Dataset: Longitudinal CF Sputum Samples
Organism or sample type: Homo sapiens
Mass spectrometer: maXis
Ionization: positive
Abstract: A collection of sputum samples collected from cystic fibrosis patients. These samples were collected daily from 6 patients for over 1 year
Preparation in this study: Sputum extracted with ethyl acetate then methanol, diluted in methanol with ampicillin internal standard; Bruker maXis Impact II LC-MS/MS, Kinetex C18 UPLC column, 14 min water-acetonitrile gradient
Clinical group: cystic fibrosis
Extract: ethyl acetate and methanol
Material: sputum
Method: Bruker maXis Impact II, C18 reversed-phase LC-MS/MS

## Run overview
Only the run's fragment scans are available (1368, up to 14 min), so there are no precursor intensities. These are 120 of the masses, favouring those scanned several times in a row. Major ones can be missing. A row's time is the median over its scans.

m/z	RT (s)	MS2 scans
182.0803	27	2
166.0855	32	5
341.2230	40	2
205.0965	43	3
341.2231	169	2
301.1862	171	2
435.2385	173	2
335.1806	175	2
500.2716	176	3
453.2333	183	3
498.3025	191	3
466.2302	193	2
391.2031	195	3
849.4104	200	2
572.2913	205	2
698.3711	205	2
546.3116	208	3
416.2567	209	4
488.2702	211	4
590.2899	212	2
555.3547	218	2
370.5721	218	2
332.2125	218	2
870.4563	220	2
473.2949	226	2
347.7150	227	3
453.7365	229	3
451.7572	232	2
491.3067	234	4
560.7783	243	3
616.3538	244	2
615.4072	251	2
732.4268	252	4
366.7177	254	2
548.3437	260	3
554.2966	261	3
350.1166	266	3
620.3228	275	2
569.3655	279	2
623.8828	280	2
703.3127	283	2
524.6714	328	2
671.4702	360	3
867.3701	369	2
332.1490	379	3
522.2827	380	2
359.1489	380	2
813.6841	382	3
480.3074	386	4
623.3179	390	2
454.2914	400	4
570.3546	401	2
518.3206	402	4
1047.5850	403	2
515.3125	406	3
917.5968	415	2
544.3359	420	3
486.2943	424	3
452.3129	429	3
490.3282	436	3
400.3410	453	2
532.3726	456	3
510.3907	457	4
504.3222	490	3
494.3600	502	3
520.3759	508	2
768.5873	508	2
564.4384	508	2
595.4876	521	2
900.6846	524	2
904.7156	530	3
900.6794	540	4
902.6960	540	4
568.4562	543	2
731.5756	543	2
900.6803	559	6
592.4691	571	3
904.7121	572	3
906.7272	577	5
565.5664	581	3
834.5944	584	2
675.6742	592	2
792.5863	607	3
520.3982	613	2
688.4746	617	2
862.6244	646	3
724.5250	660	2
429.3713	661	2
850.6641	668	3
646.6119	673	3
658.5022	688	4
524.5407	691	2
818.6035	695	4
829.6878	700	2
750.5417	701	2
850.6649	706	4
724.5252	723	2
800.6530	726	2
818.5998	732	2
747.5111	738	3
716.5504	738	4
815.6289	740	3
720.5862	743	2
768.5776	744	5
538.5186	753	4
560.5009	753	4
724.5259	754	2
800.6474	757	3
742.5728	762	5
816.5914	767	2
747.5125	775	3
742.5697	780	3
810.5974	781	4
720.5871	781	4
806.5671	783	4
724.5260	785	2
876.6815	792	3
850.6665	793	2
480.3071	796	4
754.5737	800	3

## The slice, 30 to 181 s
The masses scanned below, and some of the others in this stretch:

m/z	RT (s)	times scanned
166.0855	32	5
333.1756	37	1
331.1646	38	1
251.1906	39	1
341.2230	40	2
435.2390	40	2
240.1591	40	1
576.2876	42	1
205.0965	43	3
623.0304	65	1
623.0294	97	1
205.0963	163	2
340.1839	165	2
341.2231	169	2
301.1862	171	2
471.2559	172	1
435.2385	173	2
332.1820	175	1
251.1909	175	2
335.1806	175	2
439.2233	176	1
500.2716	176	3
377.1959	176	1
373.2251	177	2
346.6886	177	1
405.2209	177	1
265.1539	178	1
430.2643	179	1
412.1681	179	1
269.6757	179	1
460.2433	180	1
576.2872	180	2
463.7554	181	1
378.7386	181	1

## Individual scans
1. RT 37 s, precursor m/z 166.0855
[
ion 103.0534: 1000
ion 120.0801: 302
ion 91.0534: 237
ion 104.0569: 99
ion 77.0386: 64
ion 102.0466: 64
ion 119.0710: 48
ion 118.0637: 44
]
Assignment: Composition C9H12NO2+; not identified further. Estimated probability 1.00.
Peaks: 77.0386: C6H5+ loss of C3H7NO2 | 91.0534: C7H7+ loss of C2H5NO2 | 103.0534: C8H7+ loss of CH5NO2 | 118.0637: C8H8N+ loss of CH4O2 | 120.0801: C8H10N+ loss of CH2O2

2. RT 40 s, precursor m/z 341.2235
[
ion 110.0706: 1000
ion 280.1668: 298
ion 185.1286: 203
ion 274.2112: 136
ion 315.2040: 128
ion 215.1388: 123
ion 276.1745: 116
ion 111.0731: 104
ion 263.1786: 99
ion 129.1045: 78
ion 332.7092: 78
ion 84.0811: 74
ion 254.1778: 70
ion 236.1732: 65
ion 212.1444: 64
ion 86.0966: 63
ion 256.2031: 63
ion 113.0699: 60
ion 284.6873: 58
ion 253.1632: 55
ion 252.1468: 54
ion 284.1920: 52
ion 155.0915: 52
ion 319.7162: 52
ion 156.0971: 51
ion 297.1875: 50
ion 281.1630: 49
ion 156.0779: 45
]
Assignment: Small ions: 113.0699 C5H9N2O+, 86.0966 C5H12N+, 84.0811 C5H10N+.

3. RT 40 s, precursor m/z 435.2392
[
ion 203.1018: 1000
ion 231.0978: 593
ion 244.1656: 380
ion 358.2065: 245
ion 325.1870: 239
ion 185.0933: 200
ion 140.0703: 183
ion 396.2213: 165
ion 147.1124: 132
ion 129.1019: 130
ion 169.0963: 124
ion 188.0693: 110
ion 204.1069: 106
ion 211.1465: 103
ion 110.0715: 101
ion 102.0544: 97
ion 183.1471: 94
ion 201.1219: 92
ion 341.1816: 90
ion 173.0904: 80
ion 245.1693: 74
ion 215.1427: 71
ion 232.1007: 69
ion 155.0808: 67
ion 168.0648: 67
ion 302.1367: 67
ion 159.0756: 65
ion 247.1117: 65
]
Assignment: Small ions: 140.0703 C7H10NO2+, 129.1019 C6H13N2O+, 102.0544 C4H8NO2+.

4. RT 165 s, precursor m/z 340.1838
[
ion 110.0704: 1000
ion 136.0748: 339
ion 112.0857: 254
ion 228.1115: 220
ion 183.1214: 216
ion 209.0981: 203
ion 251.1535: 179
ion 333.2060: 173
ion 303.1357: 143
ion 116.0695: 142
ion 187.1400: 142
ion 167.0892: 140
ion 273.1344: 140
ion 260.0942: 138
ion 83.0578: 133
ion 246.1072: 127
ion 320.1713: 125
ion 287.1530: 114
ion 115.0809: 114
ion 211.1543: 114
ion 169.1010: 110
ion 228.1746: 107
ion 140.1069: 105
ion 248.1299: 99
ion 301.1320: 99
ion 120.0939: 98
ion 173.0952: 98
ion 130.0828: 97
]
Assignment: Small ions: 169.1010 C13H13+, 140.1069 C8H14NO+, 116.0695 C5H10NO2+, 112.0857 C5H10N3+.

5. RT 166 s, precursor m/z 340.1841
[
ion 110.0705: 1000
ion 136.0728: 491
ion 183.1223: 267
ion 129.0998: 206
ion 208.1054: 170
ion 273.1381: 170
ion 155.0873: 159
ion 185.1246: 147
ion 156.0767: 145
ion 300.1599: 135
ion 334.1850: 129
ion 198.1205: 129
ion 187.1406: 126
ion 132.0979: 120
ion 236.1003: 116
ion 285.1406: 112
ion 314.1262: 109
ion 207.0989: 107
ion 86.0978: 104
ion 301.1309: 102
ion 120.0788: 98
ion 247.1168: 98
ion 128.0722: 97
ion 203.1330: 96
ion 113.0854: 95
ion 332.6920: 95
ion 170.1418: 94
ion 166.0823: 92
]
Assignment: Unknown.

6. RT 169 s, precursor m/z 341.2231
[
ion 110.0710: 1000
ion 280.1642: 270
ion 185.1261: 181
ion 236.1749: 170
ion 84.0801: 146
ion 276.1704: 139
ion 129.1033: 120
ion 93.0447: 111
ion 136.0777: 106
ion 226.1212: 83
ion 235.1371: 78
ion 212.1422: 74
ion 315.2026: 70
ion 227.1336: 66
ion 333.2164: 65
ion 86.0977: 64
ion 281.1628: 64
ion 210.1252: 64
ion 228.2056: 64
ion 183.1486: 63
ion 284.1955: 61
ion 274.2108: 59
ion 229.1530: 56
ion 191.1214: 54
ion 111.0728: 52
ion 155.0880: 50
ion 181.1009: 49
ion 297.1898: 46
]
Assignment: Candidate ion formulas, none certain: C21H29N2O2+, score 0.11. Small ions: 84.0801 C5H10N+.

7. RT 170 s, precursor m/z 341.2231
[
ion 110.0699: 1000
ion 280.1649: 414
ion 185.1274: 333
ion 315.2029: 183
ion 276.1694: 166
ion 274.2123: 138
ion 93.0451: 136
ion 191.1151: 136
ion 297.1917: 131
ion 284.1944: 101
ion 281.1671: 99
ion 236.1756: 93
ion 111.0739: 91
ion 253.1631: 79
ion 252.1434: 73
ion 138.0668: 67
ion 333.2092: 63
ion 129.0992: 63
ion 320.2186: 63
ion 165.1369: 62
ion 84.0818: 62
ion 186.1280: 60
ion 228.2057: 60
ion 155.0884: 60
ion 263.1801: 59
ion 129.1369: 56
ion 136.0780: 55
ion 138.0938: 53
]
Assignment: Small ions: 129.1369 C7H17N2+, 110.0699 C5H8N3+.

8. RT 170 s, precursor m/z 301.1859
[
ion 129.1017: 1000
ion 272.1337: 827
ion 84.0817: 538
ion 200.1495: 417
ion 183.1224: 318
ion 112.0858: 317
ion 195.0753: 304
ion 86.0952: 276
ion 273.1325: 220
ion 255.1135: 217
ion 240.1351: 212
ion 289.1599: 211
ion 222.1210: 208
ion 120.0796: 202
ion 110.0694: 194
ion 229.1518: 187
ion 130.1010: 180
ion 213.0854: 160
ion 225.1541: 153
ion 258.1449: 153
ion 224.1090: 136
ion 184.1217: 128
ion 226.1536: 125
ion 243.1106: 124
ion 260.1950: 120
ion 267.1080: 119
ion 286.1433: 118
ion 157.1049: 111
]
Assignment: Precursor loses C2H5NO2 to 226.1536. Small ions: 120.0796 C8H10N+, 112.0858 C5H10N3+, 86.0952 C5H12N+.

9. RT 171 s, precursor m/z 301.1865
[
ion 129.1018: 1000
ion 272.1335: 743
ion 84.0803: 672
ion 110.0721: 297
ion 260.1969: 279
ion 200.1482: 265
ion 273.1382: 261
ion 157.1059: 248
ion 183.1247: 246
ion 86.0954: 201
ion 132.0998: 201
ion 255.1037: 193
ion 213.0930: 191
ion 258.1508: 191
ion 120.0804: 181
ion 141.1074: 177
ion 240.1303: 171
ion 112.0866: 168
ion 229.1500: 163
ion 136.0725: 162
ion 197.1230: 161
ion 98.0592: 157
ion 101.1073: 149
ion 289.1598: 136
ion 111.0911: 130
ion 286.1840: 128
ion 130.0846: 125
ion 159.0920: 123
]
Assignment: Tentative composition C13H25N4O4+.

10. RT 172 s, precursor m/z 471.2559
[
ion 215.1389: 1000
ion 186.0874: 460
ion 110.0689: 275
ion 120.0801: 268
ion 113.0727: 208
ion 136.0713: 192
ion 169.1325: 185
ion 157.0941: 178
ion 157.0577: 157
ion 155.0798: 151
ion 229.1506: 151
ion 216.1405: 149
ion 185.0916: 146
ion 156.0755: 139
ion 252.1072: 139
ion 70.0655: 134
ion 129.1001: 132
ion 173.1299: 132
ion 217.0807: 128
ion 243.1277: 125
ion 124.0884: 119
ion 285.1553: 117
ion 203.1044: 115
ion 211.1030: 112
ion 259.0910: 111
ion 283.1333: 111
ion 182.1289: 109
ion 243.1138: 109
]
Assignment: Likely formula C20H34N6O7 ([M+H]+, ion C20H35N6O7+). This scan alone may not settle the call. Estimated probability 0.72.
Peaks: 70.0655: C4H8N+ | 120.0801: C8H10N+ | 136.0713: C3H10N3O3+ | 155.0798: C7H11N2O2+ | 156.0755: C6H10N3O2+ | 169.1325: C9H17N2O+ | 185.0916: C8H13N2O3+ | 203.1044: C13H15O2+ | 211.1030: C5H15N4O5+ | 215.1389: C10H19N2O3+ | 243.1277: C6H19N4O6+ | 283.1333: C7H19N6O6+

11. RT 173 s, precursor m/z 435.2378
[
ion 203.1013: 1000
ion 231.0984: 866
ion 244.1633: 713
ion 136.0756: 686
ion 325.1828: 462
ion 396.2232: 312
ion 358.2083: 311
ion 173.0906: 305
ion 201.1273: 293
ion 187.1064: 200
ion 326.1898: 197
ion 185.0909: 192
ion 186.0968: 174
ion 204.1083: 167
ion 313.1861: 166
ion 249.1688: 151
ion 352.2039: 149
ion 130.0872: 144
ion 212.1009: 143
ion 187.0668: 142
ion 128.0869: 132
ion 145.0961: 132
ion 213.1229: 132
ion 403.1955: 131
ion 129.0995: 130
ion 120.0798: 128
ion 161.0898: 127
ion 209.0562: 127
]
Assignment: Small ions: 173.0906 C7H13N2O3+, 145.0961 C6H13N2O2+, 136.0756 C8H10NO+, 120.0798 C8H10N+.

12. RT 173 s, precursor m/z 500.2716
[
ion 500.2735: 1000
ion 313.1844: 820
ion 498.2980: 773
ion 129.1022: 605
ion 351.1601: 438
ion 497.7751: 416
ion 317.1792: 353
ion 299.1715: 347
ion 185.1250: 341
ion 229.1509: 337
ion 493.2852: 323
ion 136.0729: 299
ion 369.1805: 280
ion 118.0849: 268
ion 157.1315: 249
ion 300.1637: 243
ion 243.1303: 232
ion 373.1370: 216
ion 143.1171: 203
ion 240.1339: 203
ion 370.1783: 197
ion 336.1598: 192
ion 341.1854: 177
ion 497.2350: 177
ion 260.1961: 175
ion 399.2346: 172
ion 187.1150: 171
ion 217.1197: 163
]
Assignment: Small ions: 129.1022 C6H13N2O+, 118.0849 C5H12NO2+.

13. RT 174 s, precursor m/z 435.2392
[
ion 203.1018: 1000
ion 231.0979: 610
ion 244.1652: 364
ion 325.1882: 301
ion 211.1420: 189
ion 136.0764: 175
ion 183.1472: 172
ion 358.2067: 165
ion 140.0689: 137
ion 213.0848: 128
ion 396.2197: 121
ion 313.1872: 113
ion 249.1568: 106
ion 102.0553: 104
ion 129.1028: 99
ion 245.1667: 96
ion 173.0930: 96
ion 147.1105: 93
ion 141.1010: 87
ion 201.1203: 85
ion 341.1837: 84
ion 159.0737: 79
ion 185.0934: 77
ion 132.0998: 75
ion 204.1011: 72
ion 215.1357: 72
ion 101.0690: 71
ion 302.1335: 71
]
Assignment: Probably not a sample metabolite as such: magnesium adduct ion, MgC15H38N3O8Na+. Estimated probability 0.59.

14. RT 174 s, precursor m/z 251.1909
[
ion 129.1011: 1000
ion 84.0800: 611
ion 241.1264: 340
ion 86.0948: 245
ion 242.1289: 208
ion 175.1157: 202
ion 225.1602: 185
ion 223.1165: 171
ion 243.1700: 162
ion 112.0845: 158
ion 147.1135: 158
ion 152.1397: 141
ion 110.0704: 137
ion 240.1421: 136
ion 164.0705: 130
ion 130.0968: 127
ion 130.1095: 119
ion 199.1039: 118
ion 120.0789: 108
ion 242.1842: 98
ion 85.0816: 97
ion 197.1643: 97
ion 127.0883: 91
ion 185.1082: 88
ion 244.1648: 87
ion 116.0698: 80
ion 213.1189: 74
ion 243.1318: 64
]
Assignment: Unassigned.

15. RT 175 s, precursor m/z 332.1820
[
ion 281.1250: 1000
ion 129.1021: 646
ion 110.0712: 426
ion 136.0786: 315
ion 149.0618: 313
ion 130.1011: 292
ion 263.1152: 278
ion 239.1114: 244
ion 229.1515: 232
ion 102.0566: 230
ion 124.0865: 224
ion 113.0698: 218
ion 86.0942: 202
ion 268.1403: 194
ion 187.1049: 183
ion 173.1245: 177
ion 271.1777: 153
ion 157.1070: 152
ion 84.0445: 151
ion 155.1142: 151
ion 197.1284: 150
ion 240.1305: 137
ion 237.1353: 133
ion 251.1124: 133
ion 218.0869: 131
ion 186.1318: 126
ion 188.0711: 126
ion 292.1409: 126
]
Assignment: Tentative composition C14H26N3O6+. The call may need more than this one scan. Estimated probability 0.65.
Peaks: 84.0445: C4H6NO+ | 110.0712: C5H8N3+ | 113.0698: C5H9N2O+ | 124.0865: C6H10N3+ | 129.1021: C6H13N2O+ | 197.1284: C10H17N2O2+ | 237.1353: C13H19NO3+• | 251.1124: C13H17NO4+• | 263.1152: C14H17NO4+• | 268.1403: C13H20N2O4+• | 281.1250: C14H19NO5+•

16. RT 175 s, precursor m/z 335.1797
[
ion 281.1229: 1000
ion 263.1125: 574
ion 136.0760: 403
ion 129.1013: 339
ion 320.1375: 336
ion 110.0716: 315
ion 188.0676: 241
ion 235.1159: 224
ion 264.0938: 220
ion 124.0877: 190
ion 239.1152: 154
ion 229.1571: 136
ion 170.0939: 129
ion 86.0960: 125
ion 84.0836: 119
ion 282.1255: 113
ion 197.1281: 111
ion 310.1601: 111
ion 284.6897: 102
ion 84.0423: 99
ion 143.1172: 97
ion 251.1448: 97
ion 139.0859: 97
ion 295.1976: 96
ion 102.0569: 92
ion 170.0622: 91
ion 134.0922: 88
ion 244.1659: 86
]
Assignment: Small ions: 86.0960 C5H12N+.

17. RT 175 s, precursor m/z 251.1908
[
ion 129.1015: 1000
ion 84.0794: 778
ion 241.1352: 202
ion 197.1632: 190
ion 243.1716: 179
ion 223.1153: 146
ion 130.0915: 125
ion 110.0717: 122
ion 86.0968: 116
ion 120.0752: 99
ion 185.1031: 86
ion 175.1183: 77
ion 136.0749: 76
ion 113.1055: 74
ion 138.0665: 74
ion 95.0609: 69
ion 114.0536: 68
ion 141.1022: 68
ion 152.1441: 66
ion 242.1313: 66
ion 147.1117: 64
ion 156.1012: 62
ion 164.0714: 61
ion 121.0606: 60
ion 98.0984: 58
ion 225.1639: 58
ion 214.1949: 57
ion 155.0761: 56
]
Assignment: Small ions: 86.0968 C5H12N+.

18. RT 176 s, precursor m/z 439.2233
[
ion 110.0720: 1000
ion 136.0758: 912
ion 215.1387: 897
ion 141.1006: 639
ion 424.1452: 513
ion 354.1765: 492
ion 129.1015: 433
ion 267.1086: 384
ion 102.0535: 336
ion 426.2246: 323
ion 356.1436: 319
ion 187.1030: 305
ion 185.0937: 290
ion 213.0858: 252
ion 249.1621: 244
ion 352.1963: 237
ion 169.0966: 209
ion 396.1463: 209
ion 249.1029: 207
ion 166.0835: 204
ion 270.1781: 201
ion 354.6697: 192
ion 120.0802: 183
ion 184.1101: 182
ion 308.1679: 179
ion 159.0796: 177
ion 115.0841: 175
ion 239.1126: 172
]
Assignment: Small ions: 136.0758 C8H10NO+, 120.0802 C8H10N+, 102.0535 C4H8NO2+.

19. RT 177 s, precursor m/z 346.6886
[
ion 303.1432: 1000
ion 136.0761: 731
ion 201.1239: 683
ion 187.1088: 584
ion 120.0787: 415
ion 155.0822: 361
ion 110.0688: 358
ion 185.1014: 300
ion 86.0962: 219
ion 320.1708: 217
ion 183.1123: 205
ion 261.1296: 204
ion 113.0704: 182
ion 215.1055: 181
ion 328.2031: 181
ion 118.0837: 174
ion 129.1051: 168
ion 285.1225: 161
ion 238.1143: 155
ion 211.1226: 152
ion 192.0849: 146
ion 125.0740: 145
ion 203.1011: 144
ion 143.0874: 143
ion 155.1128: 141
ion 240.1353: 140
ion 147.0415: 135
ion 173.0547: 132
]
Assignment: Small ions: 113.0704 C5H9N2O+, 86.0962 C5H12N+.

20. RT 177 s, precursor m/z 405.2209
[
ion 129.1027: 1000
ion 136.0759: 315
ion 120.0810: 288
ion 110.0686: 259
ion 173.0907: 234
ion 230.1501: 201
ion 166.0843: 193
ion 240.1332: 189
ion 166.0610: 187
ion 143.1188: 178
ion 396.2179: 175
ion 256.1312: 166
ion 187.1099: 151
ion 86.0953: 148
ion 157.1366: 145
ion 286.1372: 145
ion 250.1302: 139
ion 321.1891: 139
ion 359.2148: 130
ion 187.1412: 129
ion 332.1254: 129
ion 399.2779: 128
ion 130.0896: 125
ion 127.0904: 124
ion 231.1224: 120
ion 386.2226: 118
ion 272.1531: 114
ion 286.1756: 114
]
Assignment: Precursor loses CH2O2 to 359.2148. Small ions: 173.0907 C7H13N2O3+, 136.0759 C8H10NO+, 120.0810 C8H10N+, 86.0953 C5H12N+.

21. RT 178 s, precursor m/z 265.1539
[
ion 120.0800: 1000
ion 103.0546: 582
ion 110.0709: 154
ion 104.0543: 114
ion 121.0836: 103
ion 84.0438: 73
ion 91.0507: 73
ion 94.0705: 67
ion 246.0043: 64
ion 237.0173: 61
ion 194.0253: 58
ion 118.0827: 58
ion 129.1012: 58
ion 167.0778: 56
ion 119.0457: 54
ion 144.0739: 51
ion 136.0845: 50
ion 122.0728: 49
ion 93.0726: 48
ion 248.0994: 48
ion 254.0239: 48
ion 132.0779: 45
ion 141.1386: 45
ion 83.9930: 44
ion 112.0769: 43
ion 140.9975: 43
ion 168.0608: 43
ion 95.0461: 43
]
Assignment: [M+H]+ of C14H20N2O3; a weak lead is Phenylalanylvaline, CC(C)C(NC(=O)C(N)Cc1ccccc1)C(=O)O or something close to it. Estimated probability 0.61.
Peaks: 84.0438: C4H6NO+ | 91.0507: C2H7N2O2+ | 103.0546: C8H7+ | 120.0800: C8H10N+ | 129.1012: C6H13N2O+ | 141.1386: C8H17N2+

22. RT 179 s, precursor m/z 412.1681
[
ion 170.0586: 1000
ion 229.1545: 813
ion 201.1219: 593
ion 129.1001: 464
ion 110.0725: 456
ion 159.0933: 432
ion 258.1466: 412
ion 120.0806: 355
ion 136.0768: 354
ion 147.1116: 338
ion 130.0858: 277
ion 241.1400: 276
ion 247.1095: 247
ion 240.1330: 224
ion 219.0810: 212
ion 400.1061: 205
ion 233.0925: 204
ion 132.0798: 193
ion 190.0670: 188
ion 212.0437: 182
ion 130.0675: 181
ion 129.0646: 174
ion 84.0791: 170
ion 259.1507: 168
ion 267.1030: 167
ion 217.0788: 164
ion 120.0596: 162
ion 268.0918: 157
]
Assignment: Candidate ion formulas, none certain: C22H26N3O3S+, score 0.66. Top candidate: [M+H]+ of C22H25N3O3S. Under C22H26N3O3S+: fragment formulas: 267.1030 C14H19O3S+, 258.1466 C16H20NO2+, 240.1330 C11H18N3O3+, 233.0925 C9H17N2O3S+, 217.0788 C12H13N2S+, 212.0437 C11H6N3O2+, 201.1219 C9H17N2O3+, 190.0670 C11H12NS+, 159.0933 C7H15N2S+, 147.1116 C6H15N2O2+, 132.0798 C9H10N+, 130.0858 C6H12NO2+, 130.0675 C6H12NS+, 129.0646 C5H9N2O2+, 120.0806 C8H10N+.

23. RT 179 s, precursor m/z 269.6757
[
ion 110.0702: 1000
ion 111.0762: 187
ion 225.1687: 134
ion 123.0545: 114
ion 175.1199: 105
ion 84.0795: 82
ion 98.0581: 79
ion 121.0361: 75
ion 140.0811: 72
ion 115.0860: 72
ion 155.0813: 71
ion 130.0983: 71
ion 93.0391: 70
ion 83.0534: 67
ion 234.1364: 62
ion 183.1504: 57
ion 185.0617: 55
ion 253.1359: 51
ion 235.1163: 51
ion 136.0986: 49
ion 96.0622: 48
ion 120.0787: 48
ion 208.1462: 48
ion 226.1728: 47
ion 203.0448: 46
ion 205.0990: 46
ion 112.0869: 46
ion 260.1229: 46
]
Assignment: No confident match or formula.

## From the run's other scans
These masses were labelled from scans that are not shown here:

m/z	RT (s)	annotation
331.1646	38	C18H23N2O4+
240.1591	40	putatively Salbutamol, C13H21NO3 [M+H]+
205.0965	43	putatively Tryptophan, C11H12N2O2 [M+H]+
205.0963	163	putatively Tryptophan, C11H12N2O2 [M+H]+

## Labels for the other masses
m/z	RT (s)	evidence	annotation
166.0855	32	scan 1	C9H12NO2+
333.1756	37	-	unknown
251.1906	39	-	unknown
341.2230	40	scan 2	unknown
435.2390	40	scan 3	unknown
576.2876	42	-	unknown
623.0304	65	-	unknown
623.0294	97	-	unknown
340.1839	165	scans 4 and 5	unknown
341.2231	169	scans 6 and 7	unknown
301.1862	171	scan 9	tentatively C13H25N4O4+
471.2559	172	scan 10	probably C20H34N6O7 [M+H]+
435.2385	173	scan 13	probably a magnesium adduct ion
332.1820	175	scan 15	tentatively C14H26N3O6+
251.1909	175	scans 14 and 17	unknown
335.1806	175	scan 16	unknown
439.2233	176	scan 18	unknown
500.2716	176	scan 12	unknown
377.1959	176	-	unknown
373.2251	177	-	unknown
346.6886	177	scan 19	unknown
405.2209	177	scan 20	unknown
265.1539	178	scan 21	tentatively Phenylalanylvaline or an isomer, C14H20N2O3 [M+H]+
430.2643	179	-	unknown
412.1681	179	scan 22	unknown
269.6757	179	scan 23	unknown
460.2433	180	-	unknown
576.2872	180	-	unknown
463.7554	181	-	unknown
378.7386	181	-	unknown